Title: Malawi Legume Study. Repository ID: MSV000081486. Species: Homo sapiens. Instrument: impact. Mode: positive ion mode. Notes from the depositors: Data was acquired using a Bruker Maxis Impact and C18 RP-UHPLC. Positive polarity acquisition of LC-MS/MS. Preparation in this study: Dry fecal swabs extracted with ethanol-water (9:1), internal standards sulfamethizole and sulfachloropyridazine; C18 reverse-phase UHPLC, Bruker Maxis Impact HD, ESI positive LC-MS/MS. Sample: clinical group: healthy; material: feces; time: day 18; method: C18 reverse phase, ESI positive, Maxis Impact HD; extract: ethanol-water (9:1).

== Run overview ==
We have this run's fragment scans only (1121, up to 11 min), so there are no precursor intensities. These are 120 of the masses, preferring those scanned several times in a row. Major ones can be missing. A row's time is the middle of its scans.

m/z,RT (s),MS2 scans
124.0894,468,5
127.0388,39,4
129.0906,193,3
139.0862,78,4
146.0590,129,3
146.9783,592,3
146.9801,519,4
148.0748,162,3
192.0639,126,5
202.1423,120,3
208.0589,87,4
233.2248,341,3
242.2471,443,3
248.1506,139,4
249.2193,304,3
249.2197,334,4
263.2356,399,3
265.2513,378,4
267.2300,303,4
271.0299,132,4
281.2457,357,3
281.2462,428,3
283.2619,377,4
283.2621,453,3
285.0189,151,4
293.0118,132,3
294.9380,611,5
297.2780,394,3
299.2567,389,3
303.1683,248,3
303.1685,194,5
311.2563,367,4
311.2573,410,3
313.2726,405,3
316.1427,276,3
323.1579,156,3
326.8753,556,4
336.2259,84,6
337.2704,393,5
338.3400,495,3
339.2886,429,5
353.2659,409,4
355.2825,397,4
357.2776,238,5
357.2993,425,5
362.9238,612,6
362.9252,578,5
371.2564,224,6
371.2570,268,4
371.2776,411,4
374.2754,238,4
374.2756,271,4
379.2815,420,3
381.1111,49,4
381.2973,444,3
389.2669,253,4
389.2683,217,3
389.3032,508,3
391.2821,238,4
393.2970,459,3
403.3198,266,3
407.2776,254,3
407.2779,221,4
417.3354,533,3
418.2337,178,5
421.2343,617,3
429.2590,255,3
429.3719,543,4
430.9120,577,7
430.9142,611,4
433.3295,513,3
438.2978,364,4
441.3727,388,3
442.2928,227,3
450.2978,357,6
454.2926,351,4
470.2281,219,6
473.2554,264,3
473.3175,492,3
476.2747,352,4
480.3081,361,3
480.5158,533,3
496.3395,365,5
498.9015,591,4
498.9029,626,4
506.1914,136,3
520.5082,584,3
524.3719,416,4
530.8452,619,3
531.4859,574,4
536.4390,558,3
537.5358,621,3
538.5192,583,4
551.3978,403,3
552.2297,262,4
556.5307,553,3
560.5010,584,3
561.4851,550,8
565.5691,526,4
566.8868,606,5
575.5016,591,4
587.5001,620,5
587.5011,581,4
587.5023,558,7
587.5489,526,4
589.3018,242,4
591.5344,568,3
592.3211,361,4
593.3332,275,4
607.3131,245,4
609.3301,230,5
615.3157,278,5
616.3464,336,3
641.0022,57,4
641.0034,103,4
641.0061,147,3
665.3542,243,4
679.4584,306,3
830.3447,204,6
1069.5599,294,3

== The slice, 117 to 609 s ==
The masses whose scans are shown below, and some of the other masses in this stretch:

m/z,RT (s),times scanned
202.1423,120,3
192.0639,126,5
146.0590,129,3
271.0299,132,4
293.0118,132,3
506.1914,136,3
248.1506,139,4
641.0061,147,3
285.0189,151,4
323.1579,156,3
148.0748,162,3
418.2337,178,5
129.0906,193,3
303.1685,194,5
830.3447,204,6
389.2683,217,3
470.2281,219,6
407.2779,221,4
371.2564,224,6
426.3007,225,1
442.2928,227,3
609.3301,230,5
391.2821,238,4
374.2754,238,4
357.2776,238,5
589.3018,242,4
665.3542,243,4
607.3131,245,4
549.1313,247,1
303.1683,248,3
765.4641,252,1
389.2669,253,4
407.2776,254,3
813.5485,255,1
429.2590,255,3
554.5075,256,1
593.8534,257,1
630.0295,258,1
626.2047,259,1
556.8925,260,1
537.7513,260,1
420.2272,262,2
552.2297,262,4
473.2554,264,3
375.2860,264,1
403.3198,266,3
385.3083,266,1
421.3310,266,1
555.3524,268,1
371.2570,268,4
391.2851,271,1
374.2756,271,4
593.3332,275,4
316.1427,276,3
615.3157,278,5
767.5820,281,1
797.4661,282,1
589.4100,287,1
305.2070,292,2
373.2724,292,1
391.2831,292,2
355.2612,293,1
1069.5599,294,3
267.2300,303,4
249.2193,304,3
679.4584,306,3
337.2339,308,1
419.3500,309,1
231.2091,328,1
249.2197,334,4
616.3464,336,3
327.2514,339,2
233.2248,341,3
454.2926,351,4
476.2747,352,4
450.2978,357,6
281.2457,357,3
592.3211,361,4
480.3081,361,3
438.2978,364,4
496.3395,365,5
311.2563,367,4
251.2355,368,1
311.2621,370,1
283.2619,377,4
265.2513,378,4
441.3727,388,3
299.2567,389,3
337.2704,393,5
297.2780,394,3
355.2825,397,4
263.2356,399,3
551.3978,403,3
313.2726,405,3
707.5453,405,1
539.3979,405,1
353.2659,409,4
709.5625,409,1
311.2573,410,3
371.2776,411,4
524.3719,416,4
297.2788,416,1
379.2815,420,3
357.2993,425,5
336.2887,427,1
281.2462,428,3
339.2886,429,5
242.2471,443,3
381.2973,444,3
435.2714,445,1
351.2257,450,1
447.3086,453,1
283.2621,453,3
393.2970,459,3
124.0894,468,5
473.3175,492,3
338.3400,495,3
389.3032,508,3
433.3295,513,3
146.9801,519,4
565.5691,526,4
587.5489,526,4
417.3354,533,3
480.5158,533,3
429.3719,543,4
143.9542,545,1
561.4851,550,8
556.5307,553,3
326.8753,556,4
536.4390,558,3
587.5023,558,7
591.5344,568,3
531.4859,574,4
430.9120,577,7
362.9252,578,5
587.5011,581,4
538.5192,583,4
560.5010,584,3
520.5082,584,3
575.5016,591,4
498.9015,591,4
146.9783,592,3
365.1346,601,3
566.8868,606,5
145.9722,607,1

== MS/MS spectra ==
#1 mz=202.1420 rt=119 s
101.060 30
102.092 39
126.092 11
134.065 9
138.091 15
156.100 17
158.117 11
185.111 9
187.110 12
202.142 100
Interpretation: Precursor loses C2H6O to 156.100. Small ions: 126.092 C7H12NO+.

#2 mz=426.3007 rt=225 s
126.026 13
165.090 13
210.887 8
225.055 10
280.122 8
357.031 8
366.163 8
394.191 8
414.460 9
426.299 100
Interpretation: Ion formula probably C27H40NO3+.

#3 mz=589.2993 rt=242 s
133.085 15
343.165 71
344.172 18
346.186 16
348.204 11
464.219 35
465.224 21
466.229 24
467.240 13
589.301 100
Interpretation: Tentatively C=CC1=C(C)C(CC2=NC(=Cc3[nH]c(CC4NC(=O)C(C)=C4CC)c(C)c3CCC(=O)O)C(CCC(=O)O)=C2C)NC1=O (C33H40N4O6, [M+H]+). (p = 0.55). Class: Tetrapyrroles and derivatives. A better scan would help confirm this.
Chance of each structure for C33H40N4O6 [M+H]+: C=CC1=C(C)C(CC2=NC(=Cc3[nH]c(CC4NC(=O)C(C)=C4CC)c(C)c3CCC(=O)O)C(CCC(=O)O)=C2C)NC1=O: 0.55; not listed: 0.45
Peak formulas, by exact mass: 343.165 C19H23N2O4+; 465.224 C28H33O6+; 467.240 C28H35O6+; 589.301 C33H41N4O6+ (precursor)

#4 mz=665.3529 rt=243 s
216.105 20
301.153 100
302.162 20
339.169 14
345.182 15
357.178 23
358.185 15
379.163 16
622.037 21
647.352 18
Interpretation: Tentatively Fenebrutinib, CC1CN(C2COC2)CCN1c1ccc(Nc2cc(-c3ccnc(N4CCn5c(cc6c5CC(C)(C)C6)C4=O)c3CO)cn(C)c2=O)nc1 (C37H44N8O4, [M+H]+). (p = 0.56).
Chance of each structure for C37H44N8O4 [M+H]+: Fenebrutinib, CC1CN(C2COC2)CCN1c1ccc(Nc2cc(-c3ccnc(N4CCn5c(cc6c5CC(C)(C)C6)C4=O)c3CO)cn(C)c2=O)nc1: 0.56; not listed: 0.44
Peak formulas, by exact mass: 302.162 C15H20N5O2+; 357.178 C16H21N8O2+; 358.185 C18H24N5O3+

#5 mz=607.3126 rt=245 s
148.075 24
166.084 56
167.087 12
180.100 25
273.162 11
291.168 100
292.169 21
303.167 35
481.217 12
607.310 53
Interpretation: Ion formula probably C33H43N4O7+. (p = 0.53).
Chance of each structure for C33H42N4O7 [M+H]+: C=CC1=C(CO)C(Cc2[nH]c(Cc3[nH]c(C=C4NC(=O)C(C)C4CC)c(C)c3CCC(=O)O)c(CCC(=O)O)c2C)NC1=O: 0.05; CCC1C(=Cc2[nH]c(Cc3[nH]c(CC4NC(=O)C(C=CO)=C4C)c(C)c3CCC(=O)O)c(CCC(=O)O)c2C)NC(=O)C1C: 0.04; COC(=O)C1=C(C)NC(C)=C(C(=O)OC)C1c1cccc(NC(=O)NCCCN2CCC(O)(c3cccc(OC)c3)CC2)c1: 0.04; not listed: 0.87
Peak formulas, by exact mass: 148.075 C9H10NO+; 273.162 C21H21+; 292.169 C20H22NO+; 303.167 C12H23N4O5+

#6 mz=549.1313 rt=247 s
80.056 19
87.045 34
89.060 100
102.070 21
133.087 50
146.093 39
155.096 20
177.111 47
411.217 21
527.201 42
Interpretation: Small ions: 133.087 C6H13O3+, 89.060 C4H9O2+. Often a marker: 133.087 (polyethylene glycol unit), 89.060 (polyethylene glycol unit); isomers are possible.

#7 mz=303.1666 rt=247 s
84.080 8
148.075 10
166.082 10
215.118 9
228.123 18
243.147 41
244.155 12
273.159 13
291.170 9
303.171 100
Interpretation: Precursor loses C2H4O2 to 243.147. Small ions: 84.080 C5H10N+. Often a marker: 84.080 (lysine or pipecolate immonium); isomers are possible.

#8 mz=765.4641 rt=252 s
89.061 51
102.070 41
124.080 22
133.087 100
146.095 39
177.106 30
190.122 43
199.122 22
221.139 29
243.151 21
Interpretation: Small ions: 133.087 C6H13O3+, 89.061 C4H9O2+. Often a marker: 133.087 (polyethylene glycol unit), 89.061 (polyethylene glycol unit); isomers are possible.

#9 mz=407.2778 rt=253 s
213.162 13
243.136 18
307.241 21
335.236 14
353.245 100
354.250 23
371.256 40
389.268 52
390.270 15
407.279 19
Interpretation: Tentative: 3-alpha-7-beta-12-keto (C24H38O5, [M+H]+), C1CC2C3C(O)CC4CC(O)CCC4(C)C3CC(=O)C2(C)C1C(C)CCC(=O)O, or a close isomer. The spectrum does not separate it from 7-Ketodeoxycholic acid (CC(CCC(=O)O)C1CCC2C3C(=O)CC4CC(O)CCC4(C)C3CC(O)C12C). (Lipids and lipid-like molecules / Steroids and steroid derivatives).
Peak formulas, by exact mass: 213.162 C16H21+; 307.241 C23H31+; 335.236 C24H31O+; 353.245 C24H33O2+ (loss of 3 H2O); 371.256 C24H35O3+ (loss of 2 H2O); 389.268 C24H37O4+ (loss of H2O); 407.279 C24H39O5+ (precursor)

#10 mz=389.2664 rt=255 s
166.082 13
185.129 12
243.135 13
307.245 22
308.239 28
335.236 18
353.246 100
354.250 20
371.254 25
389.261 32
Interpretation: Elutes with scan 9, and together they fit one molecule, C24H38O5, as [M+H]+ there and [M+H-H2O]+ here. That would make the ion C24H37O4+.

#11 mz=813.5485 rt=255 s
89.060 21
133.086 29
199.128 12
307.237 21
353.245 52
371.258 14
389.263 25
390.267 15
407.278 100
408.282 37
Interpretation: Comes out with scan 9, and together they fit one molecule, C24H38O5, as [M+H]+ there and [2M+H]+ here. That would make the ion C48H77O10+.
Peak formulas, by exact mass: 353.245 C24H33O2+; 371.258 C24H35O3+; 407.278 C24H39O5+

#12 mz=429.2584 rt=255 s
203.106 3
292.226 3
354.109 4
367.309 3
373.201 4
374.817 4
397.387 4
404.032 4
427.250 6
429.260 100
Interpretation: Elutes with scan 9, and together they fit one molecule, C24H38O5, as [M+H]+ there and [M+Na]+ here. So this ion is probably C24H38NaO5+.

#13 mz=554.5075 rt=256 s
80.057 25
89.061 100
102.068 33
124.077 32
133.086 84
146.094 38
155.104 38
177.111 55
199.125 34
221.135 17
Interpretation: Small ions: 124.077 C7H10NO+.

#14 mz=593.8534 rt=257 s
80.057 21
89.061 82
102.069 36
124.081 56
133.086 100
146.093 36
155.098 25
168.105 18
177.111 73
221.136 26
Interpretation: Unassigned.

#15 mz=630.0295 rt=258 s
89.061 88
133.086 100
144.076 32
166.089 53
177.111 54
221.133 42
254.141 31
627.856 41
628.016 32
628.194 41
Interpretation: Small ions: 144.076 C5H10N3O2+, 89.061 C4H9O2+. Often a marker: 89.061 (polyethylene glycol unit); isomers are possible.

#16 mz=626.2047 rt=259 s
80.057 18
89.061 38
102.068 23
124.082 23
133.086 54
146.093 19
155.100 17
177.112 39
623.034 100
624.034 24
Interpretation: Small ions: 89.061 C4H9O2+. Often a marker: 89.061 (polyethylene glycol unit); isomers are possible.

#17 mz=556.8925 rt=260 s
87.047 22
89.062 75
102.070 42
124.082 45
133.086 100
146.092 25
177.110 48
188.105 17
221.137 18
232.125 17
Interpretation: No confident match or formula.

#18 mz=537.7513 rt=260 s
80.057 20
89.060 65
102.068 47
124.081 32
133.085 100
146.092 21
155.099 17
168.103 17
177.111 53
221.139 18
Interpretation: Small ions: 89.060 C4H9O2+. Often a marker: 89.060 (polyethylene glycol unit); isomers are possible.

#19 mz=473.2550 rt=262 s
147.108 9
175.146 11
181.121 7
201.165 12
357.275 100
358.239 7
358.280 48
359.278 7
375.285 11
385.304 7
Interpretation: C24H41O7S+; most likely C24H40O7S as [M+H]+. No structure assigned. Some main peaks are unassigned, so the spectrum may be mixed.

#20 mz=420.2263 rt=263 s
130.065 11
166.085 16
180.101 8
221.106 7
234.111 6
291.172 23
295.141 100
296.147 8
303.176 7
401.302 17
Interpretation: Ion formula probably C25H30N3O3+. A better scan would help confirm this.

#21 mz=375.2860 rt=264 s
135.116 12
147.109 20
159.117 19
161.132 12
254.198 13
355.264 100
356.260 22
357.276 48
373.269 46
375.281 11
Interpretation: Precursor loses H2O to 357.276. Small ions: 159.117 C12H15+.

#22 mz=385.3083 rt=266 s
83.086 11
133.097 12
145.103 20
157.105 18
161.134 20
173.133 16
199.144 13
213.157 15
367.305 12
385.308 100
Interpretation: Ion formula C26H41O2+; adduct and structure open. A better scan would help confirm this.

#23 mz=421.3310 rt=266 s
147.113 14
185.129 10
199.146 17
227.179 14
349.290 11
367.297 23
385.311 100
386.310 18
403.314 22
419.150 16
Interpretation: [M+H]+ of C26H44O4; a weak lead is Obeticholic acid, CCC1C(O)C2C3CCC(C(C)CCC(=O)O)C3(C)CCC2C2(C)CCC(O)CC12 or something close to it. (p = 0.56).
Chance of each structure for C26H44O4 [M+H]+: Obeticholic acid, CCC1C(O)C2C3CCC(C(C)CCC(=O)O)C3(C)CCC2C2(C)CCC(O)CC12: 0.20; COC(=O)CCC(C)C1CCC2C3C(CCC12C)C1(C)CCC(O)CC1CC3(C)O: 0.12; CCC1(O)CC2CC(O)CCC2(C)C2CCC3(C)C(C(C)CCC(=O)O)CCC3C21: 0.10; CCC1C(O)C2C3CCC(C(C)CCC(=O)O)C3C(C)CC2C2(C)CCC(O)CC12: 0.07; not listed: 0.51
Peak formulas, by exact mass: 227.179 C17H23+; 349.290 C26H37+; 367.297 C26H39O+ (loss of 3 H2O); 385.311 C26H41O2+ (loss of 2 H2O)

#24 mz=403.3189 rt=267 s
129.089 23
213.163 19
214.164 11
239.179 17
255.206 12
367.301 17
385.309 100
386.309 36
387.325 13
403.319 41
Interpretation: Comes out with scan 23, and the two masses fit one molecule, C26H44O4, as [M+H]+ there and [M+H-H2O]+ here. The ion is then C26H43O3+.

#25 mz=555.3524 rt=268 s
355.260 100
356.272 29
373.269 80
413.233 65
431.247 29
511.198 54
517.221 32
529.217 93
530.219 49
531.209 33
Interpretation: Ion formula probably C30H51O9+. A better scan would help confirm this. Some main peaks are unassigned, so the spectrum may be mixed.

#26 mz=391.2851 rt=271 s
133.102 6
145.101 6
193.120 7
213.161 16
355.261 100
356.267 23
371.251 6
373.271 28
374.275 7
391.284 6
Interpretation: Ion formula C24H39O4+; adduct and structure open. A better scan would help confirm this. (p = 0.98).
Peak formulas, by exact mass: 133.102 C10H13+; 145.101 C11H13+; 355.261 C24H35O2+ (loss of 2 H2O); 391.284 C24H39O4+ (precursor)

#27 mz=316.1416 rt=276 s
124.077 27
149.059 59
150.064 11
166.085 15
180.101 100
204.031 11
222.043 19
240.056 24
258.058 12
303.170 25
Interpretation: Small ions: 124.077 C7H10NO+.

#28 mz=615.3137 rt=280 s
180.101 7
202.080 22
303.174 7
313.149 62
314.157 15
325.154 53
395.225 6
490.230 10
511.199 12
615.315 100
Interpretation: Tentatively Urobilinogen, CCC1=C(C)C(Cc2[nH]c(Cc3[nH]c(CC4NC(=O)C(C)=C4CC)c(C)c3CCC(=O)O)c(CCC(=O)O)c2C)NC1=O (C33H44N4O6, [M+Na]+). (p = 0.60). Class: Tetrapyrroles and derivatives.
Chance of each structure for C33H44N4O6 [M+Na]+: Urobilinogen, CCC1=C(C)C(Cc2[nH]c(Cc3[nH]c(CC4NC(=O)C(C)=C4CC)c(C)c3CCC(=O)O)c(CCC(=O)O)c2C)NC1=O: 0.60; CCC1=C(C)C(Cc2[nH]c(Cc3[nH]c(CC4NC(=O)C(CC)=C4C)c(C)c3CCC(=O)O)c(CCC(=O)O)c2C)NC1=O: 0.09; not listed: 0.31
Peak formulas, by exact mass: 202.080 C5H13N3NaO4+; 314.157 C13H25NNaO6+; 615.315 C33H44N4NaO6+ (precursor)

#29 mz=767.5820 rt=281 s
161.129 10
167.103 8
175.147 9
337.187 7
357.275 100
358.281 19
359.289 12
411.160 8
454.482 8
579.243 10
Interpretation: C48H79O7+; most likely C48H78O7 as [M+H]+. No structure assigned. Some main peaks are unassigned, so the spectrum may be mixed.

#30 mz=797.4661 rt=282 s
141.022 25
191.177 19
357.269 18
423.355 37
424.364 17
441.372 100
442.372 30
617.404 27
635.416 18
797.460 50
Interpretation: Ion formula C42H69O14+; adduct and structure open. A better scan would help confirm this.

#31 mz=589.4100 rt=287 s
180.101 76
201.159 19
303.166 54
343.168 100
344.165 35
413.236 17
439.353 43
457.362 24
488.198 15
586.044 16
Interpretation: Ion formula probably C35H57O7+. A better scan would help confirm this. Some main peaks are unassigned, so the spectrum may be mixed.

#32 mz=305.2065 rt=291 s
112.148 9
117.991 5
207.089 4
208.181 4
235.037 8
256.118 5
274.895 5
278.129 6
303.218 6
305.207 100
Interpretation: Ion formula probably C17H30NaO3+. This ion alone may not settle the call.

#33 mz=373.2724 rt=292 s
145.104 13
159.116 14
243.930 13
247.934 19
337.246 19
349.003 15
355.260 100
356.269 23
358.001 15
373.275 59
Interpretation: Ion formula probably C24H37O3+.

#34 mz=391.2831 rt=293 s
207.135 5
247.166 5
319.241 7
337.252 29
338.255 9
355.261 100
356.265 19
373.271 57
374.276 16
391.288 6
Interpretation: Tentatively 12-Ketolithocholic acid, CC(CCC(=O)O)C1CCC2C3CCC4CC(O)CCC4(C)C3CC(=O)C12C (C24H38O4, [M+H]+). (p = 0.57). Class: Steroids and steroid derivatives.
Chance of each structure for C24H38O4 [M+H]+: 12-Ketolithocholic acid, CC(CCC(=O)O)C1CCC2C3CCC4CC(O)CCC4(C)C3CC(=O)C12C: 0.57; CC(CCC(=O)O)C1CCC2C3CCC4CCCCC4(C)C3C(=O)C(O)C12C: 0.07; 3beta-Hydroxy-11-oxo-5beta-cholan-24-oic Acid, CC(CCC(=O)O)C1CCC2C3CCC4CC(O)CCC4(C)C3C(=O)CC12C: 0.04; 3a,7k-chenodeoxy-cholic-acid, CC(CCC(=O)O)C1CCC2C3C(=O)CC4CC(O)CCC4(C)C3CCC12C: 0.04; 7beta-Hydroxy-12-oxo-5beta-cholan-24-oic Acid, CC(CCC(=O)O)C1CCC2C3C(O)CC4CCCCC4(C)C3CC(=O)C12C: 0.04; not listed: 0.24
Peak formulas, by exact mass: 319.241 C24H31+; 337.252 C24H33O+ (loss of 3 H2O); 355.261 C24H35O2+ (loss of 2 H2O); 373.271 C24H37O3+ (loss of H2O); 391.288 C24H39O4+ (precursor)

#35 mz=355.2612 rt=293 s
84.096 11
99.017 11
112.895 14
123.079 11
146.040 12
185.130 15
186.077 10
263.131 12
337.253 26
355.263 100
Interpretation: Ion formula probably C24H35O2+. A better scan would help confirm this.

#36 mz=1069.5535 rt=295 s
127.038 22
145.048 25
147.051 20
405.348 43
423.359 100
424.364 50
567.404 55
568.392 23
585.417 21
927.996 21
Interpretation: Likely Soyasaponin bg, CC1=C(O)C(=O)CC(OC2CC(C)(C)CC3C4=CCC5C6(C)CCC(OC7OC(C(=O)O)C(O)C(O)C7OC7OC(CO)C(O)C(O)C7OC7OC(C)C(O)C(O)C7O)C(C)(CO)C6CCC5(C)C4(C)CCC23C)O1 or a close isomer (C54H84O21, [M+H]+).

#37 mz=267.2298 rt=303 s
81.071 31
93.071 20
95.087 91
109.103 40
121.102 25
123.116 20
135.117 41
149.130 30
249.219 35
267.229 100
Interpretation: Precursor loses H2O to 249.219. Small ions: 135.117 C10H15+.

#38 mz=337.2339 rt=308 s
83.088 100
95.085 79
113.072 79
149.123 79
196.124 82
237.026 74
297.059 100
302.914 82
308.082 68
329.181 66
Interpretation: Ion formula probably C18H34NaO4+. This ion alone may not settle the call.

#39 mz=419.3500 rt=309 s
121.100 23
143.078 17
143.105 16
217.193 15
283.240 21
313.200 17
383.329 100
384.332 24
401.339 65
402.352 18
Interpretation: Ion formula probably C27H47O3+.

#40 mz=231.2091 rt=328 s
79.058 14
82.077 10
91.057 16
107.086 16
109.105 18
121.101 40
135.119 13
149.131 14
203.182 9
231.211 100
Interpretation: Ion formula C17H27+; adduct and structure open. A better scan would help confirm this.

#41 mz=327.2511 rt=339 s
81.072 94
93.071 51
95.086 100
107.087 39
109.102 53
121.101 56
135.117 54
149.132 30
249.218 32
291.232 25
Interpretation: C19H35O4+; most likely C19H34O4 as [M+H]+. No structure assigned. (p = 0.82). Class: Fatty Acyls.
Peak formulas, by exact mass: 93.071 C7H9+; 95.086 C7H11+; 107.087 C8H11+; 109.102 C8H13+; 121.101 C9H13+; 135.117 C10H15+; 149.132 C11H17+; 291.232 C19H31O2+ (loss of 2 H2O)

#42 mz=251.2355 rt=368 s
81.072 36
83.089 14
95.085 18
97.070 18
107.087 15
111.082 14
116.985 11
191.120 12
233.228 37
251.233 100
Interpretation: Not annotated.

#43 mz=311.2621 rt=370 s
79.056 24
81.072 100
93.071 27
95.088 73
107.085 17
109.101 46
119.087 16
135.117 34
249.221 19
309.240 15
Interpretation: Small ions: 109.101 C8H13+, 93.071 C7H9+.

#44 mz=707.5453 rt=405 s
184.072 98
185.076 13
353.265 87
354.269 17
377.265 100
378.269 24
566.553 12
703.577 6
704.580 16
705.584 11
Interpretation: Ion formula probably C38H77NO8P+. What was isolated is the M+1 isotope of that ion.

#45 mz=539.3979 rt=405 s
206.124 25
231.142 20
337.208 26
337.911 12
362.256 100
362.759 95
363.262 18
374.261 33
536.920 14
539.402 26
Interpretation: No confident match or formula.

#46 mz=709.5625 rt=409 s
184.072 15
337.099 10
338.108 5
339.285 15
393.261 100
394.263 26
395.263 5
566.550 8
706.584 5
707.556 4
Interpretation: Ion formula probably C42H77O8+. This ion alone may not settle the call. (p = 0.51).
Peak formulas, by exact mass: 393.261 C23H37O5+; 395.263 C19H39O8+

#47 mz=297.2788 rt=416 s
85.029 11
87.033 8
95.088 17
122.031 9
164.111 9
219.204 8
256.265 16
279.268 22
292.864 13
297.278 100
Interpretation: Ion formula C19H37O2+; adduct and structure open.

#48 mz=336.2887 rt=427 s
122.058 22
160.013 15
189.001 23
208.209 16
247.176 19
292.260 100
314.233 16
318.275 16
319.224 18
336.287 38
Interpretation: Ion formula probably C21H38NO2+. A better scan would help confirm this. Some main peaks are unassigned, so the spectrum may be mixed.

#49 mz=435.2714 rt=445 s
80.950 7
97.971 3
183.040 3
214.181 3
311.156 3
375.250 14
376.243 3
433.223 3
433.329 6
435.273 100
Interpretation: Ion formula probably C23H40NaO6+.

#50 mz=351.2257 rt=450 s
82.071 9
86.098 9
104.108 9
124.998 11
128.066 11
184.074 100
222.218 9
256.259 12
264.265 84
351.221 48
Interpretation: Small ions: 104.108 C5H14NO+.

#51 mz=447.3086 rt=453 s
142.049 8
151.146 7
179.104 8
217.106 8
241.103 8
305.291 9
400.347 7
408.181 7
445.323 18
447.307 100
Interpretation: No confident match or formula.

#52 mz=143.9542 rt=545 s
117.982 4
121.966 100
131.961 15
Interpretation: Reads as inorganic or metal-containing ion. (p = 0.80)

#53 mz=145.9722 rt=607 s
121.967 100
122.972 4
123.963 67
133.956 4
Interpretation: Reads as inorganic or metal-containing ion. (p = 0.80)

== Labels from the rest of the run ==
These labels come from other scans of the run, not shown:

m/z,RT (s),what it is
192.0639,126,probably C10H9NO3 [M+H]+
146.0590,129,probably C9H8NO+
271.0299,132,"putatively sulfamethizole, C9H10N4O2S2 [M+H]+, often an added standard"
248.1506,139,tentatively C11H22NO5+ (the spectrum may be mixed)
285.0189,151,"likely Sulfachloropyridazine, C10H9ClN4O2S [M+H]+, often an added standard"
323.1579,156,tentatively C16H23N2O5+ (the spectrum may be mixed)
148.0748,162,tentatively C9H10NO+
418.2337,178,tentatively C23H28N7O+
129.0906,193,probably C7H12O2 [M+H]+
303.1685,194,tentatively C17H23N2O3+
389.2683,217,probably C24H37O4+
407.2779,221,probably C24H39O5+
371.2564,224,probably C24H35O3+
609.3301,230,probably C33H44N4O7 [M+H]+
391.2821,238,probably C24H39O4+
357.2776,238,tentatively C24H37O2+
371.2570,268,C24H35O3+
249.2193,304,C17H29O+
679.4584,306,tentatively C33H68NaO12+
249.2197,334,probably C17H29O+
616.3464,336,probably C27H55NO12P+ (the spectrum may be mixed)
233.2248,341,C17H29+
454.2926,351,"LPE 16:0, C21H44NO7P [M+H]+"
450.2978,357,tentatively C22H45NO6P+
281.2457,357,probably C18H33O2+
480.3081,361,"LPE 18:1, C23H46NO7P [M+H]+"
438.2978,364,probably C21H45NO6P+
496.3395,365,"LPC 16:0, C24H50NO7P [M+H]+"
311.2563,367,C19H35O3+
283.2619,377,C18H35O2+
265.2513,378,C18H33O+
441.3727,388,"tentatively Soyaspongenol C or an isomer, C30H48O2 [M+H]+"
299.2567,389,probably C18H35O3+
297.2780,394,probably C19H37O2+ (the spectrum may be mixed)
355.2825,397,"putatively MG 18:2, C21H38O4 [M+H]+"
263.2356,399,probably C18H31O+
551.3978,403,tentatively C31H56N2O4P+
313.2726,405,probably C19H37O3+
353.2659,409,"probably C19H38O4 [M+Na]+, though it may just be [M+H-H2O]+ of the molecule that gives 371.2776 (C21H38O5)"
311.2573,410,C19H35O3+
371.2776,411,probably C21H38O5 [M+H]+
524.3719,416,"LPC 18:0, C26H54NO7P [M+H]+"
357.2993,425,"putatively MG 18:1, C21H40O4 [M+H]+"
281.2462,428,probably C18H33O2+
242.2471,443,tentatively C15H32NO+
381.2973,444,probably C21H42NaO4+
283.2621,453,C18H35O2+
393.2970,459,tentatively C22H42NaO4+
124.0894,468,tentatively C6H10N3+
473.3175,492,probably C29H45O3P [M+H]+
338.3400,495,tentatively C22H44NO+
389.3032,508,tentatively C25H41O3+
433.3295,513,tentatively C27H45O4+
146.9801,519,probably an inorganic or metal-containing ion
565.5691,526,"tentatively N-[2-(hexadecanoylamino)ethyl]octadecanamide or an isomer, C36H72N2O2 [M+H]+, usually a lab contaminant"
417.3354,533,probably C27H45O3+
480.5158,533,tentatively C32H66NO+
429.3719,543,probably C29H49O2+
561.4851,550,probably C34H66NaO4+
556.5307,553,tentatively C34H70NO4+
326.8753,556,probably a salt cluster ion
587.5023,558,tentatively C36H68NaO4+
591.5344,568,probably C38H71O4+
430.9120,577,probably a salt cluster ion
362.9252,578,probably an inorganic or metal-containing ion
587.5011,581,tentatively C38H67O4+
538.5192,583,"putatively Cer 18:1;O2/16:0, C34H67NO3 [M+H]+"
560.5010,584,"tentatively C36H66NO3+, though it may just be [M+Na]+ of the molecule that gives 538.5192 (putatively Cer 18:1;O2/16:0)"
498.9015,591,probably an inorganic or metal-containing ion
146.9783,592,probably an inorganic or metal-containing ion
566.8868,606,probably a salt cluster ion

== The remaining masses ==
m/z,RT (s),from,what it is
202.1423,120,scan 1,unassigned
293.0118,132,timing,"probably [M+Na]+ of the molecule that gives 271.0299 (putatively sulfamethizole), often an added standard"
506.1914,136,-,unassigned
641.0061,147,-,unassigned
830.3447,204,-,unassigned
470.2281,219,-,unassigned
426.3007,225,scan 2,tentatively C27H40NO3+
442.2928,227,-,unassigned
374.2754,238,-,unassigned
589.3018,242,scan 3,"tentatively C=CC1=C(C)C(CC2=NC(=Cc3[nH]c(CC4NC(=O)C(C)=C4CC)c(C)c3CCC(=O)O)C(CCC(=O)O)=C2C)NC1=O, C33H40N4O6 [M+H]+"
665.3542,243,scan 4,"tentatively Fenebrutinib, C37H44N8O4 [M+H]+"
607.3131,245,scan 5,tentatively C33H43N4O7+
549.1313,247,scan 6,unassigned
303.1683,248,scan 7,unassigned
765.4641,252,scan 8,unassigned
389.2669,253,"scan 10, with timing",probably [M+H-H2O]+ of the molecule that gives 407.2776 (tentatively 3-alpha-7-beta-12-keto or an isomer)
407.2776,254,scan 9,"tentatively 3-alpha-7-beta-12-keto or an isomer, C24H38O5 [M+H]+"
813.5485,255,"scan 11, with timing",probably [2M+H]+ of the molecule that gives 407.2776 (tentatively 3-alpha-7-beta-12-keto or an isomer)
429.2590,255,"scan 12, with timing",probably [M+Na]+ of the molecule that gives 407.2776 (tentatively 3-alpha-7-beta-12-keto or an isomer)
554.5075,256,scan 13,unassigned
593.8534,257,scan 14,unassigned
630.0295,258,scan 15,unassigned
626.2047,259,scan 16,unassigned
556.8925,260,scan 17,unassigned
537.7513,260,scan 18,unassigned
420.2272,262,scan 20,tentatively C25H30N3O3+
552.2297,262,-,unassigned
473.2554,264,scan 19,probably C24H40O7S [M+H]+ (the spectrum may be mixed)
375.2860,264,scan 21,unassigned
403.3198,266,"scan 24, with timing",probably [M+H-H2O]+ of the molecule that gives 421.3310 (tentatively Obeticholic acid or an isomer)
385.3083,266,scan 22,probably C26H41O2+
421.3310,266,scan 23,"tentatively Obeticholic acid or an isomer, C26H44O4 [M+H]+"
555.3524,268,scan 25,tentatively C30H51O9+ (the spectrum may be mixed)
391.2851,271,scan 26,probably C24H39O4+
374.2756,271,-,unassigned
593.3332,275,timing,probably [M+H]+ of the molecule that gives 615.3157 (tentatively Urobilinogen)
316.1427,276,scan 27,unassigned
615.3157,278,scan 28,"tentatively Urobilinogen, C33H44N4O6 [M+Na]+"
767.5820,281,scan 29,probably C48H78O7 [M+H]+ (the spectrum may be mixed)
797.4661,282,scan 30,probably C42H69O14+
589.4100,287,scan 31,tentatively C35H57O7+ (the spectrum may be mixed)
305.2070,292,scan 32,tentatively C17H30NaO3+
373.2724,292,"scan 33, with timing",probably [M+H-H2O]+ of the molecule that gives 391.2831 (tentatively 12-Ketolithocholic acid)
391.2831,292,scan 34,"tentatively 12-Ketolithocholic acid, C24H38O4 [M+H]+"
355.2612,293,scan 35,tentatively C24H35O2+
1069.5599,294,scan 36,"likely Soyasaponin bg or an isomer, C54H84O21 [M+H]+"
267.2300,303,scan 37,unassigned
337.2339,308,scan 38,tentatively C18H34NaO4+
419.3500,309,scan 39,tentatively C27H47O3+
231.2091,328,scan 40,probably C17H27+
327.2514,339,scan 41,probably C19H34O4 [M+H]+
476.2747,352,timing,probably [M+Na]+ of the molecule that gives 454.2926 (LPE 16:0)
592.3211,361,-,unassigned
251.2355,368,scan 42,unassigned
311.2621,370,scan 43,unassigned
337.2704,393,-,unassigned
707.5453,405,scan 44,perhaps an isotope peak of C38H77NO8P+
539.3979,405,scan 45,unassigned
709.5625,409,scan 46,tentatively C42H77O8+
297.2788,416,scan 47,probably C19H37O2+
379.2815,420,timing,probably [M+Na]+ of the molecule that gives 357.2993 (putatively MG 18:1)
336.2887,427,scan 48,tentatively C21H38NO2+ (the spectrum may be mixed)
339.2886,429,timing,probably [M+H-H2O]+ of the molecule that gives 357.2993 (putatively MG 18:1)
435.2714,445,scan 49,tentatively C23H40NaO6+
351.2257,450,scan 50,unassigned
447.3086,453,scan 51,unassigned
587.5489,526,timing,"probably [M+Na]+ of the molecule that gives 565.5691 (tentatively N-[2-(hexadecanoylamino)ethyl]octadecanamide or an isomer), usually a lab contaminant"
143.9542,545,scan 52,probably an inorganic or metal-containing ion
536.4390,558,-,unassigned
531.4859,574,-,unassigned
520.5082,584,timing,probably [M+H-H2O]+ of the molecule that gives 538.5192 (putatively Cer 18:1;O2/16:0)
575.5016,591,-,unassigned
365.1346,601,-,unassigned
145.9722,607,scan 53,probably an inorganic or metal-containing ion

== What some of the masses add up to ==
- At 132 s, 2 masses probably come from one molecule, putatively sulfamethizole (C9H10N4O2S2), often an added standard: 271.0299 [M+H]+ and 293.0118 [M+Na]+.
- At 254 s, 4 masses probably come from one molecule, tentatively 3-alpha-7-beta-12-keto or an isomer (C24H38O5): 407.2776 [M+H]+, 429.2590 [M+Na]+, 389.2669 [M+H-H2O]+ and 813.5485 [2M+H]+.
- At 266 s, 2 masses probably come from one molecule, tentatively Obeticholic acid or an isomer (C26H44O4): 421.3310 [M+H]+ and 403.3198 [M+H-H2O]+.
- At 278 s, 2 masses probably come from one molecule, tentatively Urobilinogen (C33H44N4O6): 615.3157 [M+Na]+ and 593.3332 [M+H]+.
- At 292 s, 2 masses probably come from one molecule, tentatively 12-Ketolithocholic acid (C24H38O4): 391.2831 [M+H]+ and 373.2724 [M+H-H2O]+.
- At 351 s, 2 masses probably come from one molecule, LPE 16:0 (C21H44NO7P): 454.2926 [M+H]+ and 476.2747 [M+Na]+.
- At 425 s, 3 masses probably come from one molecule, putatively MG 18:1 (C21H40O4): 357.2993 [M+H]+, 379.2815 [M+Na]+ and 339.2886 [M+H-H2O]+.
- At 526 s, 2 masses probably come from one molecule, tentatively N-[2-(hexadecanoylamino)ethyl]octadecanamide or an isomer (C36H72N2O2), usually a lab contaminant: 565.5691 [M+H]+ and 587.5489 [M+Na]+.
- At 583 s, 2 masses probably come from one molecule, putatively Cer 18:1;O2/16:0 (C34H67NO3): 538.5192 [M+H]+ and 520.5082 [M+H-H2O]+.